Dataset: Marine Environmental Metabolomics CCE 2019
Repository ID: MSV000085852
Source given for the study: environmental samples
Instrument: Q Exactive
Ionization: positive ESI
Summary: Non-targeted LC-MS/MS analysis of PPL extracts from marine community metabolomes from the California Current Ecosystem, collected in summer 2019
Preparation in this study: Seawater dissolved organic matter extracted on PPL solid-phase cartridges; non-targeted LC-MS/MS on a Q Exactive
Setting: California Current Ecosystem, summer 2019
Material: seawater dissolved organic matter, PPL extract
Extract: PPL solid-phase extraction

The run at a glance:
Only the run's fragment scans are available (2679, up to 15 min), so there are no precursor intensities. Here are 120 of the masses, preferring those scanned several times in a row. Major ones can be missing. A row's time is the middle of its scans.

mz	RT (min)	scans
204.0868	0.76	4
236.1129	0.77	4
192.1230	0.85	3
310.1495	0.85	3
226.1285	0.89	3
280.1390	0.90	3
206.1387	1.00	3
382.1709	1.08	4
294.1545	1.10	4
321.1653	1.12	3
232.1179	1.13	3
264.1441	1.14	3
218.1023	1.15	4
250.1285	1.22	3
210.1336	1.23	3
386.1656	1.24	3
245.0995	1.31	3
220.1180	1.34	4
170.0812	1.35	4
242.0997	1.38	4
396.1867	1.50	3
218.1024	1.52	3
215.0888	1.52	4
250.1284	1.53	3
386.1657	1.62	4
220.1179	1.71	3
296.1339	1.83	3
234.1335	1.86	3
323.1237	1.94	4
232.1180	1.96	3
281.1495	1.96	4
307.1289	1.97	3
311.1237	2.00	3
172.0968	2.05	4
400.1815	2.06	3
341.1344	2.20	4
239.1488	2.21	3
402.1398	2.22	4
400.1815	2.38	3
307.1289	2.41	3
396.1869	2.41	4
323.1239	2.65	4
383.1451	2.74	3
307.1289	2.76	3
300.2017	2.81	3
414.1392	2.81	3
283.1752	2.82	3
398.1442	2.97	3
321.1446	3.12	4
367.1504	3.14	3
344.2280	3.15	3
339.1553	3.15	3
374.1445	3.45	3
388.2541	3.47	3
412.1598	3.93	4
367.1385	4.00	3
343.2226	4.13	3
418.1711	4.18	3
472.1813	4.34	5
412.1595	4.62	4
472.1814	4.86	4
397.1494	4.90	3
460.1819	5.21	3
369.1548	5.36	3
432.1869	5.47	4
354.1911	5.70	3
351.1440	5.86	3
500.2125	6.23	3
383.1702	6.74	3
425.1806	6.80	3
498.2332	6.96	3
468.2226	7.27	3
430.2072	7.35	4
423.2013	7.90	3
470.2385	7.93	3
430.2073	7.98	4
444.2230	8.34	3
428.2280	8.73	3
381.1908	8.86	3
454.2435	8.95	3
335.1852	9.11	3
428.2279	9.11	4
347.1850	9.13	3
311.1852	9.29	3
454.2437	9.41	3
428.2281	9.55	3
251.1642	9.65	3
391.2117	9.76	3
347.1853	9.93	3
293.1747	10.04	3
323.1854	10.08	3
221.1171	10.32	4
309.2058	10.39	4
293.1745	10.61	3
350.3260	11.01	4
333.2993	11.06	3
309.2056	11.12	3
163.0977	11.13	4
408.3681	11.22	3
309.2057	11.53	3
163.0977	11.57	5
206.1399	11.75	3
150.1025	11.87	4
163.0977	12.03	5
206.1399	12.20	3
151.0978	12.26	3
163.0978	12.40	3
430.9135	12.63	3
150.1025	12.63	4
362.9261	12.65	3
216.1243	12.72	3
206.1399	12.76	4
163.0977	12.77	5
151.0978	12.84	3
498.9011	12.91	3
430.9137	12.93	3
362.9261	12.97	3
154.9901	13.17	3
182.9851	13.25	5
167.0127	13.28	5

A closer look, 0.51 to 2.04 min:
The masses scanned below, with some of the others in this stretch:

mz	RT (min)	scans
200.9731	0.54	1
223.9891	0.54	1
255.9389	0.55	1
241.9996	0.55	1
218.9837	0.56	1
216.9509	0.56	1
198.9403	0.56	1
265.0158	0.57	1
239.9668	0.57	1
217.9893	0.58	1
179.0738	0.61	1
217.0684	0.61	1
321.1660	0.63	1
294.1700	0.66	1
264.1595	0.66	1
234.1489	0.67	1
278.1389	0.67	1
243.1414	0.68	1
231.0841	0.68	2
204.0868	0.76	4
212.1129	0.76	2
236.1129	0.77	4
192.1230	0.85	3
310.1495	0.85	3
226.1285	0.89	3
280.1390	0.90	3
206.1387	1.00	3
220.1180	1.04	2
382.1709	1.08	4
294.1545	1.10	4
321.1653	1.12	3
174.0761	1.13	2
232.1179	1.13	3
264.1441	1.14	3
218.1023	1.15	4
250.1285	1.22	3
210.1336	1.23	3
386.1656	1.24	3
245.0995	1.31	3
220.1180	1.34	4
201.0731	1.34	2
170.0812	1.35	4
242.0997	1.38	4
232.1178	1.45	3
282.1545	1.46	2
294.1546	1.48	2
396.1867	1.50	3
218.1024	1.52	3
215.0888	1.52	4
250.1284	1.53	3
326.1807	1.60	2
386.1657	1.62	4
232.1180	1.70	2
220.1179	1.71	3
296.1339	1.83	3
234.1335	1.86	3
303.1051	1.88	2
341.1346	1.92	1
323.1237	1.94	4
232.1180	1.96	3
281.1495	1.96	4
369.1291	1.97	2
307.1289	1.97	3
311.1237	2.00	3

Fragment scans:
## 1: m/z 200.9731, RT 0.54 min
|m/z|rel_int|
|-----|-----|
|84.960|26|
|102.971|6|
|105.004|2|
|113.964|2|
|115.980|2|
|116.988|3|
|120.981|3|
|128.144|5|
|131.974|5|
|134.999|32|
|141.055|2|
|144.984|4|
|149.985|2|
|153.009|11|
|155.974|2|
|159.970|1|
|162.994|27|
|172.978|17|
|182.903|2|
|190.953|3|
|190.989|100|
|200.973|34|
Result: Likely calcium adduct ion: CaC8H3NO3+. Confidence 0.93.

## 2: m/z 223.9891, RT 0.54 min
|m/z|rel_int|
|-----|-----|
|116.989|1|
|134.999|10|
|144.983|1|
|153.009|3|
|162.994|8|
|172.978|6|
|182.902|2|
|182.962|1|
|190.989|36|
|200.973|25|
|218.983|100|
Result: Reads as metal adduct ion. Confidence 0.58.

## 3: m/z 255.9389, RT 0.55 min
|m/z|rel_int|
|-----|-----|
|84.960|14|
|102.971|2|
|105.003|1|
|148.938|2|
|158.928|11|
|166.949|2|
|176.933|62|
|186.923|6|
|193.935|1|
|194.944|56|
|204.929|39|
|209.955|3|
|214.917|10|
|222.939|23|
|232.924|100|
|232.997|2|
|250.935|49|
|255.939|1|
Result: Reads as inorganic or metal-containing ion. Confidence 0.80.

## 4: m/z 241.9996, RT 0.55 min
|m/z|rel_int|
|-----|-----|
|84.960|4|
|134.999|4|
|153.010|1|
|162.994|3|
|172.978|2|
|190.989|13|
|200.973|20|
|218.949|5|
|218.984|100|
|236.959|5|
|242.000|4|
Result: Reads as inorganic or metal-containing ion. Confidence 0.80.

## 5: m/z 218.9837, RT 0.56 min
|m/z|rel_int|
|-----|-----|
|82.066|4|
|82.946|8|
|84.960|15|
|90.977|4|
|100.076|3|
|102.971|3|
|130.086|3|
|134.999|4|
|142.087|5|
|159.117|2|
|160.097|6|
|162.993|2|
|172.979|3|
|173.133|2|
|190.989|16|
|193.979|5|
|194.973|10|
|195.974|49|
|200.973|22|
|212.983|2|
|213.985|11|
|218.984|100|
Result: Reads as inorganic or metal-containing ion. Confidence 0.80.

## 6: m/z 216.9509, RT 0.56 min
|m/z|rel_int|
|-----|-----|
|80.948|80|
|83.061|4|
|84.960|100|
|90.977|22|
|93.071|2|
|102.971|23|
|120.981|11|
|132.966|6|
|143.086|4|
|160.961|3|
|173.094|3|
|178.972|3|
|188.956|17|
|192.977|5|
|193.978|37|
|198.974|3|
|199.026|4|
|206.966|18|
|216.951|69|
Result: Reads as inorganic or metal-containing ion. Confidence 0.80.

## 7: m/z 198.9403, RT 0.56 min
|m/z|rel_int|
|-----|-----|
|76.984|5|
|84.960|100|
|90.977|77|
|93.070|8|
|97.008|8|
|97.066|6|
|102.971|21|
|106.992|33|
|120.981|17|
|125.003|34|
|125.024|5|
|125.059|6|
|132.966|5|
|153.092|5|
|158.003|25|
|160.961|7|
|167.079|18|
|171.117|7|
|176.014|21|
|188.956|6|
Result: Reads as inorganic or metal-containing ion. Confidence 0.80.

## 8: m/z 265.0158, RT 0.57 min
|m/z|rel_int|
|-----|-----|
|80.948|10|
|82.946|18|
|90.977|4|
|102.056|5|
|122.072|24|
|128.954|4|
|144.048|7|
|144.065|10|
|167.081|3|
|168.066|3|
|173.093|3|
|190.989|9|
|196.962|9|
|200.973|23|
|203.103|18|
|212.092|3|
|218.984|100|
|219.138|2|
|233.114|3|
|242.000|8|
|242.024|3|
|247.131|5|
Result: Unknown.

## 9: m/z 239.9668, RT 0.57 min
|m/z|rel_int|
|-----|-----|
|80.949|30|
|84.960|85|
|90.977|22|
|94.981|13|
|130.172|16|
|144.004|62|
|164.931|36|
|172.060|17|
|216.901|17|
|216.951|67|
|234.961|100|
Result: Reads as inorganic or metal-containing ion. Confidence 0.80.

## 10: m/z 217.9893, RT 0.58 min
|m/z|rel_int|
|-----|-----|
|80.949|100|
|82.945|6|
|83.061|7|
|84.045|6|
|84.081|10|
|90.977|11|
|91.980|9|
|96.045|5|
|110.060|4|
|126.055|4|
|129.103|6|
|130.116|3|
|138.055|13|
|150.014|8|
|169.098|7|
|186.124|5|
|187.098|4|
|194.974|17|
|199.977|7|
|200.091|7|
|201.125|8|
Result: Reads as inorganic or metal-containing ion. Confidence 0.80.

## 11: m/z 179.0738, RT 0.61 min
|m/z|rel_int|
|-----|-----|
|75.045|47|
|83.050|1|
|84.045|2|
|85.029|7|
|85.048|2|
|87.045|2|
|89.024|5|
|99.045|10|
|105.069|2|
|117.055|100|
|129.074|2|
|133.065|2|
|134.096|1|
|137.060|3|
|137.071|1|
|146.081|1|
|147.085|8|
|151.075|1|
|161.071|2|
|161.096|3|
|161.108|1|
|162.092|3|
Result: Ion C7H15O3S+, likely [M]+ of C7H15O3S; structure open. Confidence 0.89.
Fragment ions: 75.045: C3H7O2+; 85.029: C4H5O2+; 89.024: C3H5O3+ (C4H10S lost); 99.045: C5H7O2+; 117.055: C5H9O3+ (C2H6S lost)
Chance of each structure for C7H15O3S [M]+: 10% (4-carboxy-3-hydroxybutyl)-dimethylsulfanium, C[S+](C)CCC(O)CC(=O)O; 7% COC(=O)C(O)CC[S+](C)C (in silico); 4% COC(=O)CC(O)C[S+](C)C (in silico); 79% none of these

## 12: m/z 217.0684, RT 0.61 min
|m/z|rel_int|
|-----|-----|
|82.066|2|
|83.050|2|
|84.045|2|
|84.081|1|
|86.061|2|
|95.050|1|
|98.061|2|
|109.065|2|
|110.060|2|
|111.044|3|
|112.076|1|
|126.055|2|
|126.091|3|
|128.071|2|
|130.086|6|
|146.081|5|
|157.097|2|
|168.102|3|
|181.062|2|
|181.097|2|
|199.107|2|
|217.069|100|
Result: Small ions: 126.055 C6H8NO2+, 112.076 C6H10NO+, 110.060 C6H8NO+, 98.061 C5H8NO+, 86.061 C4H8NO+, 84.045 C4H6NO+, 82.066 C5H8N+.

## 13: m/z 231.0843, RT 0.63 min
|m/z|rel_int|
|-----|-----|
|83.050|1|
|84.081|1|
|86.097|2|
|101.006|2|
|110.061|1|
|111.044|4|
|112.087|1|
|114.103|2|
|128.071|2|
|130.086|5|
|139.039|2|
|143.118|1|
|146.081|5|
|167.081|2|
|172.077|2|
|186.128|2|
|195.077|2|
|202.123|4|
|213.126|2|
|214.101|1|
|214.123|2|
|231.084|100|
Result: Small ions: 128.071 C6H10NO2+, 112.087 C5H10N3+, 110.061 C6H8NO+, 84.081 C5H10N+.

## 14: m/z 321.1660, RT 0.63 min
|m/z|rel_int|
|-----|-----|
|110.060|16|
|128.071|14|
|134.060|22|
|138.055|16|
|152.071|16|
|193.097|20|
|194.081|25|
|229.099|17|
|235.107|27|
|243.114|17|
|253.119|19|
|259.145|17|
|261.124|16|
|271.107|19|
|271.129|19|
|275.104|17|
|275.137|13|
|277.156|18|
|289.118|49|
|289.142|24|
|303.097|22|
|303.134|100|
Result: Neutral losses: CH4O to 289.142. Small ions: 128.071 C6H10NO2+, 110.060 C6H8NO+.

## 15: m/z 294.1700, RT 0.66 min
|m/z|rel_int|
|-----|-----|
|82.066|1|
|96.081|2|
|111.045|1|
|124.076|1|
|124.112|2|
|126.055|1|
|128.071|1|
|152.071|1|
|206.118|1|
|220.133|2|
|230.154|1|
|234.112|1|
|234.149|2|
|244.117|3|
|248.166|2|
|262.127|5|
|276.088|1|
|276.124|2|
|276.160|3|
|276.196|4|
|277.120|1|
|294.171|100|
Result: Tentative composition C16H24NO4+. Confidence 0.54.
Fragment ions: 82.066: C5H8N+; 96.081: C6H10N+; 111.045: C6H7O2+; 124.076: C7H10NO+; 124.112: C8H14N+; 126.055: C6H8NO2+; 128.071: C6H10NO2+; 152.071: C8H10NO2+; 206.118: C12H16NO2+ (C4H8O2 lost); 230.154: C15H20NO+ (CH2O2 + H2O lost); 234.149: C14H20NO2+ (C2H4O2 lost); 248.166: C15H22NO2+ (CH2O2 lost); 276.160: C16H22NO3+ (H2O lost); 294.171: precursor

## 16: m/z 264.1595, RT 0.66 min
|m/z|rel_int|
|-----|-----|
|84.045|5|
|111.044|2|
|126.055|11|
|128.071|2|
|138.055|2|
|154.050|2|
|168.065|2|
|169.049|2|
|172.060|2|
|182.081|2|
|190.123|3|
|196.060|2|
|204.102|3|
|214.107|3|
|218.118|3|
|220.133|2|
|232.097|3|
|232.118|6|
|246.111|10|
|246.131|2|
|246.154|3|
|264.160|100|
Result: Tentative composition C15H22NO3+. Confidence 0.76.
Fragment ions: 84.045: C4H6NO+; 111.044: C6H7O2+; 126.055: C6H8NO2+; 128.071: C6H10NO2+; 138.055: C7H8NO2+; 154.050: C7H8NO3+; 168.065: C8H10NO3+ (C7H12 lost); 182.081: C9H12NO3+ (C6H10 lost); 190.123: C12H16NO+ (C3H6O2 lost); 204.102: C12H14NO2+ (C3H8O lost); 218.118: C13H16NO2+ (C2H6O lost); 220.133: C13H18NO2+ (C2H4O lost); 264.160: precursor

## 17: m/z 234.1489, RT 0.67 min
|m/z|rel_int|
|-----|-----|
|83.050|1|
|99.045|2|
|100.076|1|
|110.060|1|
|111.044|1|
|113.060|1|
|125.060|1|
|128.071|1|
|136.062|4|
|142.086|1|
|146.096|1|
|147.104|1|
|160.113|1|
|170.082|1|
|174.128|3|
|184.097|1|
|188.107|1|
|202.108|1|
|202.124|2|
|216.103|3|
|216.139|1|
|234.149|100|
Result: Tentative composition C14H20NO2+. Confidence 0.88.
Fragment ions: 83.050: C5H7O+; 99.045: C5H7O2+; 100.076: C5H10NO+; 110.060: C6H8NO+; 111.044: C6H7O2+; 113.060: C6H9O2+; 125.060: C7H9O2+; 128.071: C6H10NO2+; 142.086: C7H12NO2+ (C7H8 lost); 146.096: C10H12N+ (C4H8O2 lost); 147.104: C10H13N+•; 160.113: C11H14N+ (C3H6O2 lost); 174.128: C12H16N+ (C2H4O2 lost); 188.107: C12H14NO+ (C2H6O lost); 202.124: C13H16NO+ (CH4O lost); 216.139: C14H18NO+ (H2O lost); 234.149: precursor

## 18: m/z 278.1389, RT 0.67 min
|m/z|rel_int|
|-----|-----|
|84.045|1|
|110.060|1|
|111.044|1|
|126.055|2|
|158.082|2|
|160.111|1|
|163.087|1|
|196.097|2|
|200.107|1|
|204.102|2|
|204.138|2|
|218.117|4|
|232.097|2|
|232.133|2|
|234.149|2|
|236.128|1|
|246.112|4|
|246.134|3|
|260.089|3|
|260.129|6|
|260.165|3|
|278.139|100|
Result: Ion C15H20NO4+, likely [M+H]+ of C15H19NO4; structure open. Confidence 0.70.
Fragment ions: 84.045: C4H6NO+; 110.060: C6H8NO+; 111.044: C6H7O2+; 126.055: C6H8NO2+; 158.082: C7H12NO3+; 196.097: C10H14NO3+ (C5H6O lost); 200.107: C13H14NO+ (C2H6O3 lost); 204.102: C12H14NO2+ (C3H6O2 lost); 204.138: C13H18NO+ (C2H2O3 lost); 218.117: C13H16NO2+ (C2H4O2 lost); 232.097: C13H14NO3+ (C2H6O lost); 232.133: C14H18NO2+ (CH2O2 lost); 234.149: C14H20NO2+ (CO2 lost); 236.128: C13H18NO3+ (C2H2O lost); 246.112: C14H16NO3+ (CH4O lost); 260.129: C15H18NO3+ (H2O lost); 278.139: precursor

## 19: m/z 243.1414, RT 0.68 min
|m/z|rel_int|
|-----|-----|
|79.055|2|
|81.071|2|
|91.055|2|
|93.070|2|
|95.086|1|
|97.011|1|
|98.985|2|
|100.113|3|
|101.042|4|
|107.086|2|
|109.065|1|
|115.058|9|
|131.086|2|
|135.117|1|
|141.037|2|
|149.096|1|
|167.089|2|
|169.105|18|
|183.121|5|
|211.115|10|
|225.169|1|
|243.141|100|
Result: Neutral losses: CH4O to 211.115, C2H4O2 to 183.121. Small ions: 135.117 C10H15+, 109.065 C7H9O+, 107.086 C8H11+, 95.086 C7H11+, 93.070 C7H9+, 81.071 C6H9+, 79.055 C6H7+.

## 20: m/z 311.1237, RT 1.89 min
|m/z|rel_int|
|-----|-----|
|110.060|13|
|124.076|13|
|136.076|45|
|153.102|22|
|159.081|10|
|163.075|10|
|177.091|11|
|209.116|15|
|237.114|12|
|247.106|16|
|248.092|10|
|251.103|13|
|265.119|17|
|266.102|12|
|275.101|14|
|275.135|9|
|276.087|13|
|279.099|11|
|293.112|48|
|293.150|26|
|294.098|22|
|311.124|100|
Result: Ion C14H19N2O6+, likely [M+H]+ of C14H18N2O6; structure open. Confidence 0.82.
Fragment ions: 110.060: C6H8NO+; 124.076: C7H10NO+; 136.076: C8H10NO+; 153.102: C8H13N2O+; 159.081: C11H11O+; 163.075: C10H11O2+; 177.091: C11H13O2+; 237.114: C13H17O4+ (CH2N2O2 lost); 248.092: C13H14NO4+ (CH5NO2 lost); 251.103: C12H15N2O4+ (C2H4O2 lost); 265.119: C13H17N2O4+ (CH2O2 lost); 266.102: C13H16NO5+ (CH3NO lost); 276.087: C14H14NO5+ (H2O + NH3 lost); 279.099: C13H15N2O5+ (CH4O lost); 294.098: C14H16NO6+ (NH3 lost); 311.124: precursor

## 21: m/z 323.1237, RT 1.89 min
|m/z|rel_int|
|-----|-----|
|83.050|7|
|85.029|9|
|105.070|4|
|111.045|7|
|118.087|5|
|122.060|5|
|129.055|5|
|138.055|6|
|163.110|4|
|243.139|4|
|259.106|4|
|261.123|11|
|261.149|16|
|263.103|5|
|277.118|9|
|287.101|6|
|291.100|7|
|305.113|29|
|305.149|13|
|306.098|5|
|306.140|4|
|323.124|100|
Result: Tentative composition C15H19N2O6+. Confidence 0.82.
Fragment ions: 83.050: C5H7O+; 85.029: C4H5O2+; 105.070: C8H9+; 111.045: C6H7O2+; 118.087: C5H12NO2+; 122.060: C7H8NO+; 129.055: C6H9O3+; 138.055: C7H8NO2+; 259.106: C11H17NO6+•; 263.103: C13H15N2O4+ (C2H4O2 lost); 306.098: C15H16NO6+ (NH3 lost); 323.124: precursor

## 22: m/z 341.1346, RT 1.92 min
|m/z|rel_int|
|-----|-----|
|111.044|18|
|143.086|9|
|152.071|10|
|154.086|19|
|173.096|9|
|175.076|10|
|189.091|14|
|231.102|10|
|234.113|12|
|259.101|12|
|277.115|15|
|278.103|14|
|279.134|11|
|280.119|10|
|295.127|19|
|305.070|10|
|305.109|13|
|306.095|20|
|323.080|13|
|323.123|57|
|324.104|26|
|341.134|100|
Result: Composition C15H21N2O7+; not identified further. This scan alone may not settle the call. Confidence 0.98.
Fragment ions: 111.044: C6H7O2+; 143.086: C11H11+; 152.071: C8H10NO2+; 154.086: C8H12NO2+; 173.096: C12H13O+; 175.076: C11H11O2+; 189.091: C12H13O2+; 231.102: C14H15O3+; 234.113: C13H16NO3+; 278.103: C14H16NO5+ (CH5NO2 lost); 279.134: C14H19N2O4+ (CH2O3 lost); 280.119: C14H18NO5+ (CH3NO2 lost); 341.134: precursor

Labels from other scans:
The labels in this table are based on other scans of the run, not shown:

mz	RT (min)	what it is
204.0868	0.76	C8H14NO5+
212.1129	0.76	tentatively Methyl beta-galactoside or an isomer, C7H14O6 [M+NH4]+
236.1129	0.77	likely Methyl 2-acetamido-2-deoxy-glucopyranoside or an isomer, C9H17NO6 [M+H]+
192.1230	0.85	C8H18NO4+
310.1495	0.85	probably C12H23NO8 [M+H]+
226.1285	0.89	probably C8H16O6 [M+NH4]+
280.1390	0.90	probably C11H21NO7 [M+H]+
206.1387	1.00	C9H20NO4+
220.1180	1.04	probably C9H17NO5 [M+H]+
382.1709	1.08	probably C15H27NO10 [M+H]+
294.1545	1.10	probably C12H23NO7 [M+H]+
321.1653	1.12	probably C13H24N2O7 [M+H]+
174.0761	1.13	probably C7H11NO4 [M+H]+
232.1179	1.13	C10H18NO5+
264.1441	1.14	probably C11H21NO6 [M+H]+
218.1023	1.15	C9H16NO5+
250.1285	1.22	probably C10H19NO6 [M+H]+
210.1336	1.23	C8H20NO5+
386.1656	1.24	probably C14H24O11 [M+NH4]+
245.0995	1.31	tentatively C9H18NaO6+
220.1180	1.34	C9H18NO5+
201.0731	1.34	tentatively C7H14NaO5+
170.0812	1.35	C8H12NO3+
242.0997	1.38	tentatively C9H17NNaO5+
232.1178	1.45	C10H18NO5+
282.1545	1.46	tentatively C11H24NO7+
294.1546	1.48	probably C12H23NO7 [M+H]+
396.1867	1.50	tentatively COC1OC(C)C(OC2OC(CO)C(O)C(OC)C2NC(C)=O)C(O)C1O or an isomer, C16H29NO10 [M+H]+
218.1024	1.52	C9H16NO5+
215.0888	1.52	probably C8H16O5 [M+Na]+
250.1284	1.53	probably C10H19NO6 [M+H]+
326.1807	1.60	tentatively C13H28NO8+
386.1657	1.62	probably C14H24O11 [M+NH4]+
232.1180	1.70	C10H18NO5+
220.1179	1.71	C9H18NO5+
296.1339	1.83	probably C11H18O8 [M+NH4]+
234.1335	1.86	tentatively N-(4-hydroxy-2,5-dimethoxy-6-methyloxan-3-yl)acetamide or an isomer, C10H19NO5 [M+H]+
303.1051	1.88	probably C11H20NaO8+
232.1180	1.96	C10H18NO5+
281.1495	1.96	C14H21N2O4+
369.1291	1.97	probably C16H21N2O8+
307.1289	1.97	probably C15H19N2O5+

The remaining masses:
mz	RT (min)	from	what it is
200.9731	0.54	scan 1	probably a calcium adduct ion
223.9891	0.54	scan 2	probably a metal adduct ion
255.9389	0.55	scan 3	probably an inorganic or metal-containing ion
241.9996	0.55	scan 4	probably an inorganic or metal-containing ion
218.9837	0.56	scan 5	probably an inorganic or metal-containing ion
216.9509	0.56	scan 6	probably an inorganic or metal-containing ion
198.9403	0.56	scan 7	probably an inorganic or metal-containing ion
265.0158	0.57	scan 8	unlabelled
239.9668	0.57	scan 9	probably an inorganic or metal-containing ion
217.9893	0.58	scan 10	probably an inorganic or metal-containing ion
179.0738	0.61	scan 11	probably C7H15O3S [M]+
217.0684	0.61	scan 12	unlabelled
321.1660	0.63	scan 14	unlabelled
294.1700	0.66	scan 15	tentatively C16H24NO4+
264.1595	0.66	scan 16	tentatively C15H22NO3+
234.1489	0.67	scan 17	tentatively C14H20NO2+
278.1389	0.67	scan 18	probably C15H19NO4 [M+H]+
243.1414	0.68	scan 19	unlabelled
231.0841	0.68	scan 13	unlabelled
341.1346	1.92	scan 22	probably C15H21N2O7+
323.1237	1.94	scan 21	tentatively C15H19N2O6+
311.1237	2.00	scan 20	probably C14H18N2O6 [M+H]+